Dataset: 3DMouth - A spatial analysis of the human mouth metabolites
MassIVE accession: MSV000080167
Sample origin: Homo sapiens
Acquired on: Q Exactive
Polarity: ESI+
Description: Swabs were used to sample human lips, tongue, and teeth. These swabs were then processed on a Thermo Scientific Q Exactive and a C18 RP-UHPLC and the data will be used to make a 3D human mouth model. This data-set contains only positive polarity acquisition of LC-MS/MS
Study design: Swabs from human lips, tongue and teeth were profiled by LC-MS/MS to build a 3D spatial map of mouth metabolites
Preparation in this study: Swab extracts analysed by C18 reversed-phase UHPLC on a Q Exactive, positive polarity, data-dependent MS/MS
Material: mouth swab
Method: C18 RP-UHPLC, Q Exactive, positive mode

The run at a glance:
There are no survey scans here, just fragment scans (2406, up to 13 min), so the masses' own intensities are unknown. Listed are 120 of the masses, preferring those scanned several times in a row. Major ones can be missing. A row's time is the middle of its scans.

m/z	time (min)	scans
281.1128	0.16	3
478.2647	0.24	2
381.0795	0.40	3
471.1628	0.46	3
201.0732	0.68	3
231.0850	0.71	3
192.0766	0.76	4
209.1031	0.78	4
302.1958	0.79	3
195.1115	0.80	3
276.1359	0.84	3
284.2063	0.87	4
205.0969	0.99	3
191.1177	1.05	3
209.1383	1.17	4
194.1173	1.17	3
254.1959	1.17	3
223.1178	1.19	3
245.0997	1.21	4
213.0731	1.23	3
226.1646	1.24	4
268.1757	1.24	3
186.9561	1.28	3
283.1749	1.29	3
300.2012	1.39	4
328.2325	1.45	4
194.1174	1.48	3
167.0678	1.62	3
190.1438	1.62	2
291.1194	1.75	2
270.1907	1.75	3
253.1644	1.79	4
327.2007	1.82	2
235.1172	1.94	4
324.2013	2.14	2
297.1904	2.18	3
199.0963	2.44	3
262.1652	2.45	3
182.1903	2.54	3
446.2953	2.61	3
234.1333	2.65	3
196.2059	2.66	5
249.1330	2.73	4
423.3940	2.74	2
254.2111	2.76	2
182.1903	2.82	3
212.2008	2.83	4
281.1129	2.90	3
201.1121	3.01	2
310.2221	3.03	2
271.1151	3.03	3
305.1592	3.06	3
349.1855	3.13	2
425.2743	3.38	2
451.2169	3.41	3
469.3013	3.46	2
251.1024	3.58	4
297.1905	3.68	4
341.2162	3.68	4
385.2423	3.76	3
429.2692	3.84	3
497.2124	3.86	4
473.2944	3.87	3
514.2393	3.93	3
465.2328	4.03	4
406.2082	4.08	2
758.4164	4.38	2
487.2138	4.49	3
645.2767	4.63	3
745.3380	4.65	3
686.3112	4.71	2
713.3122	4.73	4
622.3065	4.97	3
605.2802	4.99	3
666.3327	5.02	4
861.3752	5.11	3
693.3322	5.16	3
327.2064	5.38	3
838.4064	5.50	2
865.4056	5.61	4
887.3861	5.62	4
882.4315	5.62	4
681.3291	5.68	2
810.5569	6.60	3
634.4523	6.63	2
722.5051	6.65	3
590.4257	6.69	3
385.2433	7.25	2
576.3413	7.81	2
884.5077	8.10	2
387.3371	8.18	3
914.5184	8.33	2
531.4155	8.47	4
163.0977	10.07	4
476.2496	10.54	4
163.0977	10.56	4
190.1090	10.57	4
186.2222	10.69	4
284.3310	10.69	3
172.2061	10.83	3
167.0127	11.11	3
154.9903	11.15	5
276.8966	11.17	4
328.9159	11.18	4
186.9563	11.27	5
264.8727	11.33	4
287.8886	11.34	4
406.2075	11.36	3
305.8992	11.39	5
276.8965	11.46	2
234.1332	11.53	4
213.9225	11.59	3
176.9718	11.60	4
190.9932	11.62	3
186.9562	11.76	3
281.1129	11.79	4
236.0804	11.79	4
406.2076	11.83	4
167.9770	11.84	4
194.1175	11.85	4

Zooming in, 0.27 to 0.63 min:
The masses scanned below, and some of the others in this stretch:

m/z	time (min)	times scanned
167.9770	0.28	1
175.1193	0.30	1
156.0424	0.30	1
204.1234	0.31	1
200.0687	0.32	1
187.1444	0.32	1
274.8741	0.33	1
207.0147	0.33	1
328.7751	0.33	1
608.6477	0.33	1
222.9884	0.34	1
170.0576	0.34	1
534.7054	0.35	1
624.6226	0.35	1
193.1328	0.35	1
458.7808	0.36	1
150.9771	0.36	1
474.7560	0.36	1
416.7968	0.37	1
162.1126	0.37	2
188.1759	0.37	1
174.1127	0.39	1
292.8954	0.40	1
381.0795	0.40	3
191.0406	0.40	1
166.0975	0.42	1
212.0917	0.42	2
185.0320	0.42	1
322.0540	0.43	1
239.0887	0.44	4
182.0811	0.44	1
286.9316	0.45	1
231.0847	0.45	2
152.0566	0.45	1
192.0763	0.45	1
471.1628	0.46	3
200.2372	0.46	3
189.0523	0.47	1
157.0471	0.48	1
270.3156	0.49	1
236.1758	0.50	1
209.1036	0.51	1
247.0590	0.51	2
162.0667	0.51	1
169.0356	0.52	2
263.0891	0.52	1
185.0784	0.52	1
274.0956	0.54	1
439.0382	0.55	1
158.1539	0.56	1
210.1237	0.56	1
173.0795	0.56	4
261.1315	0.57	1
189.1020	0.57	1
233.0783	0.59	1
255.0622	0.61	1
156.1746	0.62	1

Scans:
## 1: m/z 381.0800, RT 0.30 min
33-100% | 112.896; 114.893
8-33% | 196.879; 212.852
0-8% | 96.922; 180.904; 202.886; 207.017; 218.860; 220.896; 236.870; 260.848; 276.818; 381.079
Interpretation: Reads as inorganic or metal-containing ion.

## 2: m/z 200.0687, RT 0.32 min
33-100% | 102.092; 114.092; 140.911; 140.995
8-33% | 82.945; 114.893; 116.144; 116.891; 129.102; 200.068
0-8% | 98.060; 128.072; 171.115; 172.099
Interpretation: Likely Carnitine, C[N+](C)(C)CC(O)CC(=O)O (C7H15NO3, [M+K]+). Another ion of the same compound would help confirm this.
Fragment ions: 200.068: precursor; 140.995: C4H6KO3+ (C3H9N lost); 128.072: C6H10NO2+; 114.092: C6H12NO+ (CH3KO2 lost); 102.092: C5H12NO+ (C2H3KO2 lost); 98.060: C5H8NO+

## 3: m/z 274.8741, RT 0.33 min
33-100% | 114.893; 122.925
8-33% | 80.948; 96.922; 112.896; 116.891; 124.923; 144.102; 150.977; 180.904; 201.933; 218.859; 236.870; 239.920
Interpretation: Reads as inorganic or metal-containing ion.

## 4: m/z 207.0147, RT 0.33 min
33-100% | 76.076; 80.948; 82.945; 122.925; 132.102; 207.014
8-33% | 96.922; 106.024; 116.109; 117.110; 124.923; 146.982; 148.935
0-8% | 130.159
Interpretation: Unassigned.

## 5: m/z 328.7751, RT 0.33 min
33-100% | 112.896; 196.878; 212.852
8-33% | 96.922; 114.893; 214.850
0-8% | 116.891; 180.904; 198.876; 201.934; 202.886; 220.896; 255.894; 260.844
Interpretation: Reads as inorganic or metal-containing ion.

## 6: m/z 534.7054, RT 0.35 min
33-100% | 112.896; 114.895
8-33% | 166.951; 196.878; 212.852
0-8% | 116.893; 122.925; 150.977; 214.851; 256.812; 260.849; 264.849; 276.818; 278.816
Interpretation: Reads as inorganic or metal-containing ion.

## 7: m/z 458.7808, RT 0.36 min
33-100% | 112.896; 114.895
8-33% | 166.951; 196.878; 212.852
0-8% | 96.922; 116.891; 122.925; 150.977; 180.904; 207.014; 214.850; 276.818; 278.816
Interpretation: Reads as inorganic or metal-containing ion.

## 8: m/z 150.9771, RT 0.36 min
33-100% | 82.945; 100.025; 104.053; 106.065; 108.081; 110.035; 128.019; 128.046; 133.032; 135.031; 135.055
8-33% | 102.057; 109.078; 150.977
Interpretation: Not annotated.

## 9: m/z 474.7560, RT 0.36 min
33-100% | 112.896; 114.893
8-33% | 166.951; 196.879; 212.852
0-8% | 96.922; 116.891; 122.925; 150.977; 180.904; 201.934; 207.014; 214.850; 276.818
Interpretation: Reads as inorganic or metal-containing ion.

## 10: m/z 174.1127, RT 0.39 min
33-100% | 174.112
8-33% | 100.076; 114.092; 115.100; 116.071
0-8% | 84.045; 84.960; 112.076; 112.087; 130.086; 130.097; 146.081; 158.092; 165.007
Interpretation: Ion C8H16NO3+, likely [M+H]+ of C8H15NO3; structure open.
Candidates for C8H15NO3 [M+H]+, with the chance of each: CC(=O)CC(C)NC(C)C(=O)O (13%); none of these (87%)
Fragment ions: 174.112: precursor; 146.081: C6H12NO3+ (C2H4 lost); 130.086: C6H12NO2+ (C2H4O lost); 116.071: C5H10NO2+ (C3H6O lost); 114.092: C6H12NO+ (C2H4O2 lost); 112.076: C6H10NO+ (C2H6O2 lost); 100.076: C5H10NO+ (C3H6O2 lost); 84.045: C4H6NO+ (C4H10O2 lost)

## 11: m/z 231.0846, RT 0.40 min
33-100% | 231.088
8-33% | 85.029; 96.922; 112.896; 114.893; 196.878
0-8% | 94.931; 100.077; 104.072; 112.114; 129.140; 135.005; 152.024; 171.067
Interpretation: No annotation.

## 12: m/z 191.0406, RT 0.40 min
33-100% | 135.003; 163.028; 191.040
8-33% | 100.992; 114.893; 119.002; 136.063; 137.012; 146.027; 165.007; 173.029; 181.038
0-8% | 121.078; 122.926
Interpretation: Mass differences fit H2O to 173.029.

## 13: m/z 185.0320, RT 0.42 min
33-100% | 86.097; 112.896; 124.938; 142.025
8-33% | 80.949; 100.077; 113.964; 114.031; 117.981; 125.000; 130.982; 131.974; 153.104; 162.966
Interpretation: Not annotated.

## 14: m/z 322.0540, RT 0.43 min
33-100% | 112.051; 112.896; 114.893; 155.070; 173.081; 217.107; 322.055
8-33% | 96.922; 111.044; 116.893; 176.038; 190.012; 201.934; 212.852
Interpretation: Reads as inorganic or metal-containing ion.

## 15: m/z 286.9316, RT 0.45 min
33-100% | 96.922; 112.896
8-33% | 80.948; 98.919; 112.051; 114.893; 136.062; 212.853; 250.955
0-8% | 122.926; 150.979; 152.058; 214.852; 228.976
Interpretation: Reads as inorganic or metal-containing ion.

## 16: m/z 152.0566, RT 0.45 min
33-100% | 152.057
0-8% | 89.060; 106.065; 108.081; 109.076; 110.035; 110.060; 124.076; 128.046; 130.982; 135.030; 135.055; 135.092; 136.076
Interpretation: Composition C5H6N5O+; not identified further.

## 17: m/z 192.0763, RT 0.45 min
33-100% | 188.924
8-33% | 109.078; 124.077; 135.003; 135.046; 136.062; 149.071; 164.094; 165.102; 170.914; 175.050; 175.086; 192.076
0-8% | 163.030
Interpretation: Composition C9H10N3O2+; not identified further. A better scan would help confirm this. Much of the strong signal is not assigned to this ion.

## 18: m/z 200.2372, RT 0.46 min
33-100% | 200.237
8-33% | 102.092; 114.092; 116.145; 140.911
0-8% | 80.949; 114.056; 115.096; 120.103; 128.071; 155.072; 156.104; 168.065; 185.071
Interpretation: Ion formula probably C13H30N+.

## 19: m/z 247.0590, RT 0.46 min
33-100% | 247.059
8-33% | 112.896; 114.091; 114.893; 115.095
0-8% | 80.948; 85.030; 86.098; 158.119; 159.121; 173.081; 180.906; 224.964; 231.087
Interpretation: Ion formula probably C9H12KN4O2+. Another ion of the same compound would help confirm this.

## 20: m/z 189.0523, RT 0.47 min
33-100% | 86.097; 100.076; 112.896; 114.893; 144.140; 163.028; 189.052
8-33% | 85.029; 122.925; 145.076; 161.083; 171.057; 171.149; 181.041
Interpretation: Small ions: 85.029 C4H5O2+.

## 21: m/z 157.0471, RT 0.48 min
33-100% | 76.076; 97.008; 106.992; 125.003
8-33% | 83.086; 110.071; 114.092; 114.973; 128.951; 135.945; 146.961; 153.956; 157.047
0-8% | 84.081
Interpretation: Unassigned.

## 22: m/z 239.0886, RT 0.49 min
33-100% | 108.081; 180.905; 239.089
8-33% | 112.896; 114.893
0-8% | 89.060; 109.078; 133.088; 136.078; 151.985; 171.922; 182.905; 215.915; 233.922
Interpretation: Ion formula probably C10H16NaO5+. The call may need more than this one scan. Much of the strong signal is not assigned to this ion.

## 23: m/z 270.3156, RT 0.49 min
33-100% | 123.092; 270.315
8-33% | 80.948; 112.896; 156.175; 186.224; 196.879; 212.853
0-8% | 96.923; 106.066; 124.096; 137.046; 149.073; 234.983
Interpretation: Ion formula probably C18H40N+. A better scan would help confirm this. Much of the strong signal is not assigned to this ion.

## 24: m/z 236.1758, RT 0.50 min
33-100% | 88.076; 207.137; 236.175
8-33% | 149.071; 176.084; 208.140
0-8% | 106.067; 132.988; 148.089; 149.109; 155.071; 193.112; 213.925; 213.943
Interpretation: Tentative formulas, best first: C13H22N3O+, score 0.31. Small ions: 88.076 C4H10NO+.

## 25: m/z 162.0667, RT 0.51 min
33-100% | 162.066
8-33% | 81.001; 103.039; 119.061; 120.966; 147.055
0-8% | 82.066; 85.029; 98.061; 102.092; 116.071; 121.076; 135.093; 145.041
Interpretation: Ion C8H8N3O+, likely [M+H]+ of C8H7N3O; structure open.

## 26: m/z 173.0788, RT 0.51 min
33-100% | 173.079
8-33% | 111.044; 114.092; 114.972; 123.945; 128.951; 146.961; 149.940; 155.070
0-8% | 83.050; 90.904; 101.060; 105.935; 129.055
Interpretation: Reads as inorganic or metal-containing ion. A better scan would help confirm this.

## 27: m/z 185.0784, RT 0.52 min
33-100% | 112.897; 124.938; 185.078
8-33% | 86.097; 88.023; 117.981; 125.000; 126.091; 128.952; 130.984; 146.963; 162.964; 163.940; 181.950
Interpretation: Unassigned.

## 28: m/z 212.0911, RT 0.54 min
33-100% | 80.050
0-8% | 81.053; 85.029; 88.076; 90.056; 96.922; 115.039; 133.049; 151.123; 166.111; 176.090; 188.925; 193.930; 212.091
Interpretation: Ion C10H14NO4+, likely [M]+ of C10H14NO4; structure open. Class: Organooxygen compounds.
Candidates for C10H14NO4 [M]+, with the chance of each: 2-(hydroxymethyl)-5-pyridin-1-ium-1-yloxolane-3,4-diol, OCC1OC([n+]2ccccc2)C(O)C1O (47%); none of these (53%)
Fragment ions: 212.091: precursor; 80.050: C5H6N+

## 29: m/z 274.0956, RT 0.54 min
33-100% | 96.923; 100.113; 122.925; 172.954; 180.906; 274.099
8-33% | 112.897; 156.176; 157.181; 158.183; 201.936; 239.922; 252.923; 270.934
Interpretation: Small ions: 100.113 C6H14N+.

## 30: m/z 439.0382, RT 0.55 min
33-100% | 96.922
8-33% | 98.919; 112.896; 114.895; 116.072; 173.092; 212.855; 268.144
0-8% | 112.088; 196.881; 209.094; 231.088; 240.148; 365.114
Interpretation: Reads as inorganic or metal-containing ion.

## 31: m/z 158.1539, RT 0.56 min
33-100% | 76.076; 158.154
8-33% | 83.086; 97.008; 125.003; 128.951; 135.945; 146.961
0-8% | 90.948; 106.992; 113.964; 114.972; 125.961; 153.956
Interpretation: Ion C9H20NO+, likely [M+H]+ of C9H19NO; structure open.

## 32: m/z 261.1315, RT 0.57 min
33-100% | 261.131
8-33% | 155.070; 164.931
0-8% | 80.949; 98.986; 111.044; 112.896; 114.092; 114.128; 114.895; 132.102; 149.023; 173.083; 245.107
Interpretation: Small ions: 114.128 C7H16N+.

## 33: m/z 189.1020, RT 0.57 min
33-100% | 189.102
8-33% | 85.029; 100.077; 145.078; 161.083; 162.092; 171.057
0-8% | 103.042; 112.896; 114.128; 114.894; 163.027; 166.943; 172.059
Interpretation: Ion C11H13N2O+, likely [M+H]+ of C11H12N2O; structure open.

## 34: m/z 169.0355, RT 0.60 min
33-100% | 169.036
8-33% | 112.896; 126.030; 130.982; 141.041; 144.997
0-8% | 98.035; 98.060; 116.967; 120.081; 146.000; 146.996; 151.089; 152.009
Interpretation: Tentatively Uric acid, O=c1[nH]c(=O)c2[nH]c(O)nc2[nH]1 or a related isomer (C5H4N4O3, [M+H]+). A better scan would help confirm this.
Candidates for C5H4N4O3 [M+H]+, with the chance of each: Uric acid, O=c1[nH]c(=O)c2[nH]c(O)nc2[nH]1 (43%); 2,4-dihydro-1H-pyrazolo[4,3-d]pyrimidine-3,5,7-trione, O=c1[nH]c(=O)c2[nH][nH]c(=O)c2[nH]1 (3%); none of these (54%)
Fragment ions: 169.036: precursor; 141.041: C4H5N4O2+ (CO lost); 126.030: C4H4N3O2+ (HNCO lost); 98.035: C3H4N3O+ (C2HNO2 lost)

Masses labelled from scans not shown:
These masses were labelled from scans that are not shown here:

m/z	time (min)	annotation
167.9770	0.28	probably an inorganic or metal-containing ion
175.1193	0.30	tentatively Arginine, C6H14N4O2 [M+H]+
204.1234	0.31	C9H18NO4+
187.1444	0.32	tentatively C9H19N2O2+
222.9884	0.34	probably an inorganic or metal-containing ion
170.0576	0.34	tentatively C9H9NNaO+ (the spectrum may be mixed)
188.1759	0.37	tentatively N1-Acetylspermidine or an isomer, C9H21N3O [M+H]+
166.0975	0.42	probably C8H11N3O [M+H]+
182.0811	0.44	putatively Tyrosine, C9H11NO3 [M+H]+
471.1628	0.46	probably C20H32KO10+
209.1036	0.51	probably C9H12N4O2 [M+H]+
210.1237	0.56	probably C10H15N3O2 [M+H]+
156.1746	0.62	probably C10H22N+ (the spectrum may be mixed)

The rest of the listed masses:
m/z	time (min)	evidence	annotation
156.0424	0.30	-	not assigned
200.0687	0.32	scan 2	likely Carnitine, C7H15NO3 [M+K]+
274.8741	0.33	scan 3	probably an inorganic or metal-containing ion
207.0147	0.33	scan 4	not assigned
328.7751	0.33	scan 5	probably an inorganic or metal-containing ion
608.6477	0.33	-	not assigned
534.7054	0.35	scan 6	probably an inorganic or metal-containing ion
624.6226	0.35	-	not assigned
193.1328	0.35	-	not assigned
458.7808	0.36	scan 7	probably an inorganic or metal-containing ion
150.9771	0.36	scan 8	not assigned
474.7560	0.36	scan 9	probably an inorganic or metal-containing ion
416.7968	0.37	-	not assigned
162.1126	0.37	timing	probably [M+H]+ of the molecule that gives 200.0687 (likely Carnitine)
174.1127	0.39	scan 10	probably C8H15NO3 [M+H]+
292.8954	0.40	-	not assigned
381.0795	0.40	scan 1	probably an inorganic or metal-containing ion
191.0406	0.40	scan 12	not assigned
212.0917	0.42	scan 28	probably C10H14NO4 [M]+
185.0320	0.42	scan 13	not assigned
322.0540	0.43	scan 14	probably an inorganic or metal-containing ion
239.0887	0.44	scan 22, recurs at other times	tentatively C10H16NaO5+ (the spectrum may be mixed) (perhaps background, or a peak's tail)
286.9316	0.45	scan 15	probably an inorganic or metal-containing ion
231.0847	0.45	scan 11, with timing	probably [M+Na]+ of the molecule that gives 209.1036 (C9H12N4O2)
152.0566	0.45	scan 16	probably C5H6N5O+
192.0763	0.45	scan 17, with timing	probably [M+H-NH3]+ of the molecule that gives 209.1036 (C9H12N4O2)
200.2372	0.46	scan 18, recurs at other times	tentatively C13H30N+ (perhaps background, or a peak's tail)
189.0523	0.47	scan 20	not assigned
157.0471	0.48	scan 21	not assigned
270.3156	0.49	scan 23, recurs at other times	tentatively C18H40N+ (the spectrum may be mixed) (perhaps background, or a peak's tail)
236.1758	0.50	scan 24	not assigned
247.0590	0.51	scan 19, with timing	probably [M+K]+ of the molecule that gives 209.1036 (C9H12N4O2)
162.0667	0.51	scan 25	probably C8H7N3O [M+H]+
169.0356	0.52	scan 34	tentatively Uric acid or an isomer, C5H4N4O3 [M+H]+
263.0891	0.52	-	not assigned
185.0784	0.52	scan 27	not assigned
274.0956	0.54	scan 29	not assigned
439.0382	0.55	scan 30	probably an inorganic or metal-containing ion
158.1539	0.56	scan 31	probably C9H19NO [M+H]+
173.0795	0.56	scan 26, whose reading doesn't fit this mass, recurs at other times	not assigned (perhaps background, or a peak's tail)
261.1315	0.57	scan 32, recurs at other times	not assigned (perhaps background, or a peak's tail)
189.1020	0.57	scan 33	probably C11H12N2O [M+H]+
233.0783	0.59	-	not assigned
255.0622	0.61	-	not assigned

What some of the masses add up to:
- At 0.32 min, 2 masses probably come from one molecule, likely Carnitine (C7H15NO3): 200.0687 [M+K]+ and 162.1126 [M+H]+.
- At 0.51 min, 4 masses probably come from one molecule, C9H12N4O2: 209.1036 [M+H]+, 231.0847 [M+Na]+, 247.0590 [M+K]+ and 192.0763 [M+H-NH3]+.